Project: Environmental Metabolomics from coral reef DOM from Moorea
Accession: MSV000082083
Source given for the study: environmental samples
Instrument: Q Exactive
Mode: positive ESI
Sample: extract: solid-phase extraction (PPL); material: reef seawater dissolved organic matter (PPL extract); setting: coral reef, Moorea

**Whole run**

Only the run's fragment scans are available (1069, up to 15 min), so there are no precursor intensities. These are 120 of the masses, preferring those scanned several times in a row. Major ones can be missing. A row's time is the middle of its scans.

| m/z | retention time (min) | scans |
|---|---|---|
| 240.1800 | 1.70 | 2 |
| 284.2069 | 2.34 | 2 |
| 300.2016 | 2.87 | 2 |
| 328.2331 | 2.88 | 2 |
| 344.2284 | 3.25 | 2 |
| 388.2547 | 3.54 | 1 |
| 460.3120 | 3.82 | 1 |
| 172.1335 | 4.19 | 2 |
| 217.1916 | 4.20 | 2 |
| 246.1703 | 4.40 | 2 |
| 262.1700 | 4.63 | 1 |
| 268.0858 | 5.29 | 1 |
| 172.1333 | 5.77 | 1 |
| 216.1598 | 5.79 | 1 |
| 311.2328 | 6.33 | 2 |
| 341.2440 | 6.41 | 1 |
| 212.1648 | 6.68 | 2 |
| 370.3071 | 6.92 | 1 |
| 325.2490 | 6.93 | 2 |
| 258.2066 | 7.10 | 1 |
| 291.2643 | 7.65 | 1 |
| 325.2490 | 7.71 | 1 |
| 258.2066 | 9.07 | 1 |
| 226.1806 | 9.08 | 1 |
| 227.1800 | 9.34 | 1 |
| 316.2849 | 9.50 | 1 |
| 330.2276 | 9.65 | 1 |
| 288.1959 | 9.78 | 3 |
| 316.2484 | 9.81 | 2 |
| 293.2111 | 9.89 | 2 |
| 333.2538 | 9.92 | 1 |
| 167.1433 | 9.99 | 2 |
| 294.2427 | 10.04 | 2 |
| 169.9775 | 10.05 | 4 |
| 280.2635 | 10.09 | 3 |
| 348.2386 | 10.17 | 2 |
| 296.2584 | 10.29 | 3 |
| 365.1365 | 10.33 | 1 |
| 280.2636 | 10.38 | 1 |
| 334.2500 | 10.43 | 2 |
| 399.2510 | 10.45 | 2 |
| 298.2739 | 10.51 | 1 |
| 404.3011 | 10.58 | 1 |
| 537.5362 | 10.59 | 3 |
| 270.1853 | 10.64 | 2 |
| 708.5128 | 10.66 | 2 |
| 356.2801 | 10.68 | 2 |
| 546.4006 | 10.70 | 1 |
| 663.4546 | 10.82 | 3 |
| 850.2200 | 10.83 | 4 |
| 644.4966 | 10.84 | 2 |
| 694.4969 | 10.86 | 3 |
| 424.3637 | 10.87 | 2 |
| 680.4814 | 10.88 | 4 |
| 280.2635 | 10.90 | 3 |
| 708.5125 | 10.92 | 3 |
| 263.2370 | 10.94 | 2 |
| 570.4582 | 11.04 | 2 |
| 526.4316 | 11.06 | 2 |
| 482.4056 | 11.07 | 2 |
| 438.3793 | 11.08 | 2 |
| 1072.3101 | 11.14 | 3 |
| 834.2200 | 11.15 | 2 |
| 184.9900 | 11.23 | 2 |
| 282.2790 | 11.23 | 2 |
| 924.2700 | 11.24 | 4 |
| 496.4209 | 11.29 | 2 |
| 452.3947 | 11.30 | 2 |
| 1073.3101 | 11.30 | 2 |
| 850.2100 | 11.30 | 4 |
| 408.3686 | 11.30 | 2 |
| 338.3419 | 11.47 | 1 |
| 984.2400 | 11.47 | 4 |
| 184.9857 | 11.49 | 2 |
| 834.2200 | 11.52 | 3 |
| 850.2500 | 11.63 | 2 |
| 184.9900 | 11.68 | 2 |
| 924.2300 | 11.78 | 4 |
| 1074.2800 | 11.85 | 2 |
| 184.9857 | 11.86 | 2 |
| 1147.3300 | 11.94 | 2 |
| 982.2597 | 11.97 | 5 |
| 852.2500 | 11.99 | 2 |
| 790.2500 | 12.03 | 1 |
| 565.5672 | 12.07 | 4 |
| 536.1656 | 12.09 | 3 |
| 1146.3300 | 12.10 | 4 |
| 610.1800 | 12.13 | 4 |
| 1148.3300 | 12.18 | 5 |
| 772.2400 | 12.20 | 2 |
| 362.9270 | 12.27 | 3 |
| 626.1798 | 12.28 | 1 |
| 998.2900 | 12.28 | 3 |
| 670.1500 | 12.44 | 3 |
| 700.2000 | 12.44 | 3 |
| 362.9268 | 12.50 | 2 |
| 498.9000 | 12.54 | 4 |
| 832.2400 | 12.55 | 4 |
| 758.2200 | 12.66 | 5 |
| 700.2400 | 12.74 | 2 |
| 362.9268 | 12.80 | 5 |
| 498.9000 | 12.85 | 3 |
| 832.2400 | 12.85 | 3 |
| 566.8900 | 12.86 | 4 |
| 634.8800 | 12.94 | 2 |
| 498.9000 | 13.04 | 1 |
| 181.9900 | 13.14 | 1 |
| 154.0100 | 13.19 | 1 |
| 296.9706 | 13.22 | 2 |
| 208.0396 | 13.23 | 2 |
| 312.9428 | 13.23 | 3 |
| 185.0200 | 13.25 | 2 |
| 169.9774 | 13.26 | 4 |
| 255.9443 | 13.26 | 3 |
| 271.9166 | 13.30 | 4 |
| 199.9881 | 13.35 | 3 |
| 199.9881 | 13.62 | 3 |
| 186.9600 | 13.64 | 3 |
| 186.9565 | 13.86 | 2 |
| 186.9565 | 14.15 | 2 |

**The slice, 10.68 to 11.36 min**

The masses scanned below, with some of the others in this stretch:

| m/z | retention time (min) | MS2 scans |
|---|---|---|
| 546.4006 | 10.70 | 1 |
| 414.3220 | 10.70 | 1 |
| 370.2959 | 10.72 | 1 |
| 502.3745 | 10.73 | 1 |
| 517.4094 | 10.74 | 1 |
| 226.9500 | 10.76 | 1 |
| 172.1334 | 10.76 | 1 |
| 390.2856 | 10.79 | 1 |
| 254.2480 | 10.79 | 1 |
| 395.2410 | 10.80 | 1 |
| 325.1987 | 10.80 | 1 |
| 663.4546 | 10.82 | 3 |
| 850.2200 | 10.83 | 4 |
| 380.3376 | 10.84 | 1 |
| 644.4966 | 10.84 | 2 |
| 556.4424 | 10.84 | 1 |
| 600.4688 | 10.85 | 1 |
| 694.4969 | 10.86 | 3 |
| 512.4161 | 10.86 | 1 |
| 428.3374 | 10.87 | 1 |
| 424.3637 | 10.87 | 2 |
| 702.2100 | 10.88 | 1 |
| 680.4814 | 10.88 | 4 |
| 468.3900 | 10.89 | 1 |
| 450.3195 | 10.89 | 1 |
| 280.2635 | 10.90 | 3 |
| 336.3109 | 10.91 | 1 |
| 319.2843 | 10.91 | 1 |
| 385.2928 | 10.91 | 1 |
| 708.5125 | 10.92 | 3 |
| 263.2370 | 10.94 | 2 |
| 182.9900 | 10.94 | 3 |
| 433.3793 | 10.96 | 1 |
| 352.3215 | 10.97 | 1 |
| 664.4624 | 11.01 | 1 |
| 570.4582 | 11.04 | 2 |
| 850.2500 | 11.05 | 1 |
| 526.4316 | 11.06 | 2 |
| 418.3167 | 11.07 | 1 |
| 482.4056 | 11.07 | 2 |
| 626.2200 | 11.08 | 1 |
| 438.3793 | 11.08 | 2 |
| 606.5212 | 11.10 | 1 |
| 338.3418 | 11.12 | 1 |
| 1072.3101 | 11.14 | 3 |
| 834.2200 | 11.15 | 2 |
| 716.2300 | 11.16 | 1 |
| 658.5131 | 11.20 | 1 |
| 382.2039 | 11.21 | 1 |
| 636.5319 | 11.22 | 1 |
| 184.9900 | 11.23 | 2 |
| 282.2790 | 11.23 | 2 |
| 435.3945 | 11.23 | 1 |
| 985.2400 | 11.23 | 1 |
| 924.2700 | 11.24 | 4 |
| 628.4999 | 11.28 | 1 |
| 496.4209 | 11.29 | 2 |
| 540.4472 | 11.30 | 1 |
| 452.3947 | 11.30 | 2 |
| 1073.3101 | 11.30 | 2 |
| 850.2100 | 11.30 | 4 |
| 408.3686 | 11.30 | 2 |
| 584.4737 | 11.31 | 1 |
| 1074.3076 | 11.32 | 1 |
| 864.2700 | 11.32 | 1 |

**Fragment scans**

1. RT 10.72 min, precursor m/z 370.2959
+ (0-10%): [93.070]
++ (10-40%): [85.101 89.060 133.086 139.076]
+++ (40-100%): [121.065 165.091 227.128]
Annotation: Assigned product ions: 227.128 C12H19O4+, 165.091 C10H13O2+, 121.065 C8H9O+, 85.101 C6H13+. Likely formula C21H36O4 ([M+NH4]+, ion C21H40NO4+). (p = 0.99). Likely class: Phenol ethers.
Ranked candidates for C21H36O4 [M+NH4]+: CCCCCCC(C)(C)c1ccc(OCCOCCOCCO)cc1, p=0.29 | something else, p=0.71

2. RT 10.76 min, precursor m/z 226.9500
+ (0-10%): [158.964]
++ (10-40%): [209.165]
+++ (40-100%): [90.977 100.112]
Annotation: Likely salt cluster ion. (p = 0.97)

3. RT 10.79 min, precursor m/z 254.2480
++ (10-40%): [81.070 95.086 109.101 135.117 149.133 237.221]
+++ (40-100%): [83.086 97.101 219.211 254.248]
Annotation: Precursor loses NH3 to 237.221, H2O + NH3 to 219.211. Assigned ions: 237.221 C16H29O+, 219.211 C16H27+, 135.117 C10H15+, 97.101 C7H13+, 83.086 C6H11+, 81.070 C6H9+. Likely formula C16H31NO ([M+H]+, ion C16H32NO+). (p = 0.74)

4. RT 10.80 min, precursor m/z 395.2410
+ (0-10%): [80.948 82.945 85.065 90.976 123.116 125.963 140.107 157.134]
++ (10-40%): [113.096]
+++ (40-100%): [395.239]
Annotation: Ion formula probably C20H36NaO6+. This scan alone may not settle the call.

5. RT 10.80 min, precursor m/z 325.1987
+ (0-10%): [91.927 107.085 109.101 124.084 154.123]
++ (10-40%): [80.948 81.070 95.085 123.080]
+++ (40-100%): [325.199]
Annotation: Low-mass fragments fit 154.123 C9H16NO+, 109.101 C8H13+, 107.085 C8H11+, 95.085 C7H11+, 81.070 C6H9+.

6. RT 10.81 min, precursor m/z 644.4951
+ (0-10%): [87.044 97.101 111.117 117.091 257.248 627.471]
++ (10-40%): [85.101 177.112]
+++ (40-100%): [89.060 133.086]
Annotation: Fragments: 177.112 C8H17O4+, 133.086 C6H13O3+, 89.060 C4H9O2+, 85.101 C6H13+. Tentatively CCCCCCCCCCCCOCCOCCOCCOCCOCCOCCOCCOCCOCCOCCO or a related isomer (C32H66O11, [M+NH4]+). (p = 0.67) Likely class: Organooxygen compounds.

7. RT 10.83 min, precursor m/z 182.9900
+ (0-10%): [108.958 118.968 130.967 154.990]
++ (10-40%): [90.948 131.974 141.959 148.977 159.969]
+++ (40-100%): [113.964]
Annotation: Likely inorganic or metal-containing ion. (p = 0.80)

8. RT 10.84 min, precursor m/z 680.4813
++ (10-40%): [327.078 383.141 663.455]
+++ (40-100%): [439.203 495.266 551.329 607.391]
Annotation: Precursor loses NH3 to 663.455. Fragment formulas: 607.391 C38H56O4P+, 495.266 C30H40O4P+, 439.203 C26H32O4P+. [M+NH4]+ of C42H63O4P, probably Tris(2,4-di-tert-butylphenyl)phosphate, CC(C)(C)c1ccc(OP(=O)(Oc2ccc(C(C)(C)C)cc2C(C)(C)C)Oc2ccc(C(C)(C)C)cc2C(C)(C)C)c(C(C)(C)C)c1. (p = 0.76).
Ranked candidates for C42H63O4P [M+NH4]+: Tris(2,4-di-tert-butylphenyl)phosphate, CC(C)(C)c1ccc(OP(=O)(Oc2ccc(C(C)(C)C)cc2C(C)(C)C)Oc2ccc(C(C)(C)C)cc2C(C)(C)C)c(C(C)(C)C)c1, p=0.76 | something else, p=0.24

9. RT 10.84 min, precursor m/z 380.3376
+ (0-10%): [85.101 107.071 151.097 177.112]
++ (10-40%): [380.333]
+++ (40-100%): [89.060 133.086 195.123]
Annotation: Assigned product ions: 195.123 C8H19O5+, 107.071 C4H11O3+. Tentatively 3,6,9,12-Tetraoxatetracosan-1-ol, CCCCCCCCCCCCOCCOCCOCCOCCO or a related isomer (C20H42O5, [M+NH4]+). (p = 0.69) Likely class: Organooxygen compounds.

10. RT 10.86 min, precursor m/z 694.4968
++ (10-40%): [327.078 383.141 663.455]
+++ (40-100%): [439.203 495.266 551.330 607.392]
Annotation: Precursor loses CH5N to 663.455. Ranked ion formulas (unconfirmed): C43H69NO4P+ 0.13.

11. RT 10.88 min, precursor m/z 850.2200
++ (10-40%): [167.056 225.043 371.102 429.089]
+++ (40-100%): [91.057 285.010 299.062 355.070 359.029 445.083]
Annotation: Likely siloxane background ion. (p = 0.95)

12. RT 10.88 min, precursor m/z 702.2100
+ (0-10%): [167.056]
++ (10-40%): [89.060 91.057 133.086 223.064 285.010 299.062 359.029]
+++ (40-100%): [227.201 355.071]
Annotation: Low-mass fragments fit 133.086 C6H13O3+, 89.060 C4H9O2+.

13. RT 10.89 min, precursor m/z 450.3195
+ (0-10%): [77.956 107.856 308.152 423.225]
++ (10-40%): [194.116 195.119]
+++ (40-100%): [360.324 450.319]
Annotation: Fragments: 360.324 C22H43NNaO+, 194.116 C9H17NNaO2+. Ion formula probably C24H45NNaO5+. (p = 0.61)

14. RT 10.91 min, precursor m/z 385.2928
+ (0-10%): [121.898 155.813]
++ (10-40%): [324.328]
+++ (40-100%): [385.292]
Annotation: Elutes with scan 9, and together they fit one molecule, C20H42O5, as [M+NH4]+ there and [M+Na]+ here. That would make the ion C20H42NaO5+.

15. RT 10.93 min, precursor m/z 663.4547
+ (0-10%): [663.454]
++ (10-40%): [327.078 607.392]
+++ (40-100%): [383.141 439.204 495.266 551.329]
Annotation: Appears at about the same time as scan 8, and the two masses fit one molecule, C42H63O4P, as [M+NH4]+ there and [M+H]+ here. Without that clue: Precursor loses C4H8 to 607.392. Ranked ion formulas (unconfirmed): C42H64O4P+ 0.50.

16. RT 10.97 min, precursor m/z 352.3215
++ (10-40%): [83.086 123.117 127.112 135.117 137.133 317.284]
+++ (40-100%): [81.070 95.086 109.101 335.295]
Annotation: Precursor loses NH3 to 335.295, H2O + NH3 to 317.284. Peaks explained: 335.295 C22H39O2+, 109.101 C8H13+, 95.086 C7H11+, 81.070 C6H9+. A weak lead: FA 22:3, C22H38O2, [M+NH4]+. (p = 0.55)

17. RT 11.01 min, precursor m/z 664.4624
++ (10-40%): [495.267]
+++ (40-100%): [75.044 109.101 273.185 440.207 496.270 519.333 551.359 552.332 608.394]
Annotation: Ion formula C32H67NNaO11+; adduct and structure open. Another ion of the same compound would help confirm this.

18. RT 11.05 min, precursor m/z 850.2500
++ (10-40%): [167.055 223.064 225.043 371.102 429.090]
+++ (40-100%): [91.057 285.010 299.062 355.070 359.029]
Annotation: Likely siloxane background ion. (p = 0.95)

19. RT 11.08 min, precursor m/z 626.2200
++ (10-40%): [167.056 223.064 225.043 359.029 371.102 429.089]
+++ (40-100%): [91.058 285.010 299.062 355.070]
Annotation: Likely siloxane background ion. (p = 0.95)

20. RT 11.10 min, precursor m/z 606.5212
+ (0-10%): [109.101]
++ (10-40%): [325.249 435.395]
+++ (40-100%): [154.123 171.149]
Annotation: Low-mass fragments fit 154.123 C9H16NO+, 109.101 C8H13+. Ranked ion formulas (unconfirmed): C36H68N3O4+ 0.36.

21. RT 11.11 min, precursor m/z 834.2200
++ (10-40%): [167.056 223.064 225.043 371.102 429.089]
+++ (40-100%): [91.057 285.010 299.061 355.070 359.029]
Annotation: Likely siloxane background ion. (p = 0.95)

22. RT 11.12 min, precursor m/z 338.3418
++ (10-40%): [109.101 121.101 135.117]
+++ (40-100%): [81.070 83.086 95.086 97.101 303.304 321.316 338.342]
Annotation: Precursor loses NH3 to 321.316, H2O + NH3 to 303.304. Assigned product ions: 97.101 C7H13+, 83.086 C6H11+. Likely formula C22H43NO ([M+H]+, ion C22H44NO+). (p = 0.97)

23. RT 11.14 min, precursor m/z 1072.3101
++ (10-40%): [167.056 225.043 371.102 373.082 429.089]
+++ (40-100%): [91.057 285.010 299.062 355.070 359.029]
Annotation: Likely siloxane background ion. (p = 0.95)

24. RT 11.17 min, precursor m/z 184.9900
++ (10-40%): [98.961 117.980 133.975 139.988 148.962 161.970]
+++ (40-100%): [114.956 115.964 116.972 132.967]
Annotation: Likely inorganic or metal-containing ion. (p = 0.80)

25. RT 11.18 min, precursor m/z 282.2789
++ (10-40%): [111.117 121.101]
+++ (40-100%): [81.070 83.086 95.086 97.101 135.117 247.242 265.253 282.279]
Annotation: Precursor loses NH3 to 265.253, H2O + NH3 to 247.242. Fragments: 247.242 C18H31+, 97.101 C7H13+, 95.086 C7H11+, 83.086 C6H11+. A weak lead: FA 18:1 amide, C18H35NO, [M+H]+. (p = 0.52)

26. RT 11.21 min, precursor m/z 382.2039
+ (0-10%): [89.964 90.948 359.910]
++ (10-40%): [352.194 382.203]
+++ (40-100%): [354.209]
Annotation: Precursor loses CO to 354.209, CH2O to 352.194. Ranked ion formulas (unconfirmed): C20H32NO4S+ 0.32.

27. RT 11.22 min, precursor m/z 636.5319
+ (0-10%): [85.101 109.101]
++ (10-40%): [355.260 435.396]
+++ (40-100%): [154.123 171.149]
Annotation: Ranked ion formulas (unconfirmed): C37H70N3O5+ 0.53. Under C37H70N3O5+: fragment formulas: 435.396 C27H51N2O2+, 355.260 C19H35N2O4+, 171.149 C9H19N2O+, 154.123 C9H16NO+, 109.101 C8H13+, 85.101 C6H13+.

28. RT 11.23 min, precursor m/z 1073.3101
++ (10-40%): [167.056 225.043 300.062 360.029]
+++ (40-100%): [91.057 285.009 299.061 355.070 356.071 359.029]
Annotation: Likely siloxane background ion. (p = 0.95)

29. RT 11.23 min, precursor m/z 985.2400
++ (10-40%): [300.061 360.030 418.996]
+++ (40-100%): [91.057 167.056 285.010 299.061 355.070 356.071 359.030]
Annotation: Likely siloxane background ion. (p = 0.95)

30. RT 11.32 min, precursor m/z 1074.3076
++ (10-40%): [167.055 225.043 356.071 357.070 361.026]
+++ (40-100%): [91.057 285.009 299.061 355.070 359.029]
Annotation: Likely siloxane background ion. (p = 0.95)

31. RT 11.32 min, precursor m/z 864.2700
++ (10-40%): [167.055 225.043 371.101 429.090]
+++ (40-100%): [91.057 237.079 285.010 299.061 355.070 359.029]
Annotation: Likely siloxane background ion. (p = 0.95)

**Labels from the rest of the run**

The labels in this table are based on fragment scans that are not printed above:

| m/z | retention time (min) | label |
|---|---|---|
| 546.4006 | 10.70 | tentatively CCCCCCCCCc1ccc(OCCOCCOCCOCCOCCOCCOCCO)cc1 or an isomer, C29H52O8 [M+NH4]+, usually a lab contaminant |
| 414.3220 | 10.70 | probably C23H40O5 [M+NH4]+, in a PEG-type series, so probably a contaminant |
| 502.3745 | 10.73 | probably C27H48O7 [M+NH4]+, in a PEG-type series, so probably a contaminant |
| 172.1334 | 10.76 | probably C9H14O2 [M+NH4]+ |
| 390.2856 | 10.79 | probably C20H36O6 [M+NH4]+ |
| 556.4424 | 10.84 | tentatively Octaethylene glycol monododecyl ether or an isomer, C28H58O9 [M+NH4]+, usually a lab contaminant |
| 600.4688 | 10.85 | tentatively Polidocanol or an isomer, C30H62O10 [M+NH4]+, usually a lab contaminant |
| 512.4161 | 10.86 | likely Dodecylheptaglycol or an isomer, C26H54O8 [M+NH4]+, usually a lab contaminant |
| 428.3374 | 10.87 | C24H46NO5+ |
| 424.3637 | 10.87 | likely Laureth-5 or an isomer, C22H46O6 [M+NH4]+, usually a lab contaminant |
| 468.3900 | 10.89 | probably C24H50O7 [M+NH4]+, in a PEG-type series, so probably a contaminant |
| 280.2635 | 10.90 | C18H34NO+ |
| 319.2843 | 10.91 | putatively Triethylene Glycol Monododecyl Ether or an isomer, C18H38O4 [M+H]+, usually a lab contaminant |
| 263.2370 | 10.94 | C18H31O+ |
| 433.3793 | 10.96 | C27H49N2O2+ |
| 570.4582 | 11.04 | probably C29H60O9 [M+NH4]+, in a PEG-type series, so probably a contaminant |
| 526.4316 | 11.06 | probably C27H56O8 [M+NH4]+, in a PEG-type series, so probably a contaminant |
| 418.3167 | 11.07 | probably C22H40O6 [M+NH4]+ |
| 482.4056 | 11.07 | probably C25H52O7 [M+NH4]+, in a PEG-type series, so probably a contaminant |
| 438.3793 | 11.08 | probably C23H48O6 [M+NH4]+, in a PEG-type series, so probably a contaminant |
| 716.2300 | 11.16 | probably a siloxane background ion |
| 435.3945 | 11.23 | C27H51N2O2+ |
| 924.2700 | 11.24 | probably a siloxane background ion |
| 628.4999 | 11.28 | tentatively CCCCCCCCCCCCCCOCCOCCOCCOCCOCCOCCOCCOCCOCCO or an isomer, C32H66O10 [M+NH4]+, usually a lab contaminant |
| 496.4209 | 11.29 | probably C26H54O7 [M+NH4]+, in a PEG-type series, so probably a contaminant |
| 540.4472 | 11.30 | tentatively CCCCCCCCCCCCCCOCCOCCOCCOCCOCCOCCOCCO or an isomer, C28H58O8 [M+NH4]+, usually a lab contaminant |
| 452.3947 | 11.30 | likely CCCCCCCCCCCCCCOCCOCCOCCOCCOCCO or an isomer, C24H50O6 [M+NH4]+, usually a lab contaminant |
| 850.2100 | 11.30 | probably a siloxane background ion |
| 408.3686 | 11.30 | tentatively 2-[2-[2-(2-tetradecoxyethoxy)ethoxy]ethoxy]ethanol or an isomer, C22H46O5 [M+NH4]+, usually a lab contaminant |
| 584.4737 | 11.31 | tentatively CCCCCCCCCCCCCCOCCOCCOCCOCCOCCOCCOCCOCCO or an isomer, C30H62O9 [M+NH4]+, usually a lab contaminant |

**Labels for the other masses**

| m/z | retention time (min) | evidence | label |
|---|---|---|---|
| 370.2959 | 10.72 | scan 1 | probably C21H36O4 [M+NH4]+, in a PEG-type series, so probably a contaminant |
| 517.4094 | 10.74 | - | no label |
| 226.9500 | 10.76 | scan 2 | probably a salt cluster ion |
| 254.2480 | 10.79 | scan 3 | probably C16H31NO [M+H]+ |
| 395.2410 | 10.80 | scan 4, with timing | probably [M+Na]+ of the molecule that gives 390.2856 (C20H36O6) |
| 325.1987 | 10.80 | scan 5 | no label |
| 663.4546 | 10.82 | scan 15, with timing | probably [M+H]+ of the molecule that gives 680.4814 (likely Tris(2,4-di-tert-butylphenyl)phosphate), usually a lab contaminant |
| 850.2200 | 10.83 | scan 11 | probably a siloxane background ion |
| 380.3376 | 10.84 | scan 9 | tentatively 3,6,9,12-Tetraoxatetracosan-1-ol or an isomer, C20H42O5 [M+NH4]+, usually a lab contaminant |
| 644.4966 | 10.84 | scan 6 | tentatively CCCCCCCCCCCCOCCOCCOCCOCCOCCOCCOCCOCCOCCOCCO or an isomer, C32H66O11 [M+NH4]+, usually a lab contaminant |
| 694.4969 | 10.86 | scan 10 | no label |
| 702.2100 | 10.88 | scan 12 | no label |
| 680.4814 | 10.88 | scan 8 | likely Tris(2,4-di-tert-butylphenyl)phosphate, C42H63O4P [M+NH4]+, usually a lab contaminant |
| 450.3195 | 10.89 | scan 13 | tentatively C24H45NNaO5+ |
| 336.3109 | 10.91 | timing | probably [M+NH4]+ of the molecule that gives 319.2843 (putatively Triethylene Glycol Monododecyl Ether or an isomer), usually a lab contaminant |
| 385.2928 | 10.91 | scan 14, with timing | probably [M+Na]+ of the molecule that gives 380.3376 (tentatively 3,6,9,12-Tetraoxatetracosan-1-ol or an isomer), usually a lab contaminant |
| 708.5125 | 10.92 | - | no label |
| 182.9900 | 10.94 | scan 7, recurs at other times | probably an inorganic or metal-containing ion (perhaps background, or a peak's tail) |
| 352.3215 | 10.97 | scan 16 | tentatively FA 22:3, C22H38O2 [M+NH4]+ |
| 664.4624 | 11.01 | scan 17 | probably C32H67NNaO11+ |
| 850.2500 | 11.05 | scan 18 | probably a siloxane background ion |
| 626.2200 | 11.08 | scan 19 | probably a siloxane background ion |
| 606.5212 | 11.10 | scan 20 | no label |
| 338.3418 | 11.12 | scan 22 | probably C22H43NO [M+H]+ |
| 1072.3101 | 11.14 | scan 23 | probably a siloxane background ion |
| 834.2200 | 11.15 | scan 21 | probably a siloxane background ion |
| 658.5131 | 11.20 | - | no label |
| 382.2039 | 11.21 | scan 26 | no label |
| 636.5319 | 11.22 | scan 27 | no label |
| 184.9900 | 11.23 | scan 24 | probably an inorganic or metal-containing ion |
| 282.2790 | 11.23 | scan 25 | tentatively FA 18:1 amide, C18H35NO [M+H]+, usually a lab contaminant |
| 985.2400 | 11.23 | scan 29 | probably a siloxane background ion |
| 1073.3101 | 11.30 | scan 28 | probably a siloxane background ion |
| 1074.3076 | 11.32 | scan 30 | probably a siloxane background ion |
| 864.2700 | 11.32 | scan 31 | probably a siloxane background ion |

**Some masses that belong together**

- At 10.79 min, 2 masses probably come from one molecule, C20H36O6: 390.2856 [M+NH4]+ and 395.2410 [M+Na]+.
- At 10.84 min, 2 masses probably come from one molecule, tentatively 3,6,9,12-Tetraoxatetracosan-1-ol or an isomer (C20H42O5), usually a lab contaminant: 380.3376 [M+NH4]+ and 385.2928 [M+Na]+.
- At 10.88 min, 2 masses probably come from one molecule, likely Tris(2,4-di-tert-butylphenyl)phosphate (C42H63O4P), usually a lab contaminant: 680.4814 [M+NH4]+ and 663.4546 [M+H]+.
- At 10.91 min, 2 masses probably come from one molecule, putatively Triethylene Glycol Monododecyl Ether or an isomer (C18H38O4), usually a lab contaminant: 319.2843 [M+H]+ and 336.3109 [M+NH4]+.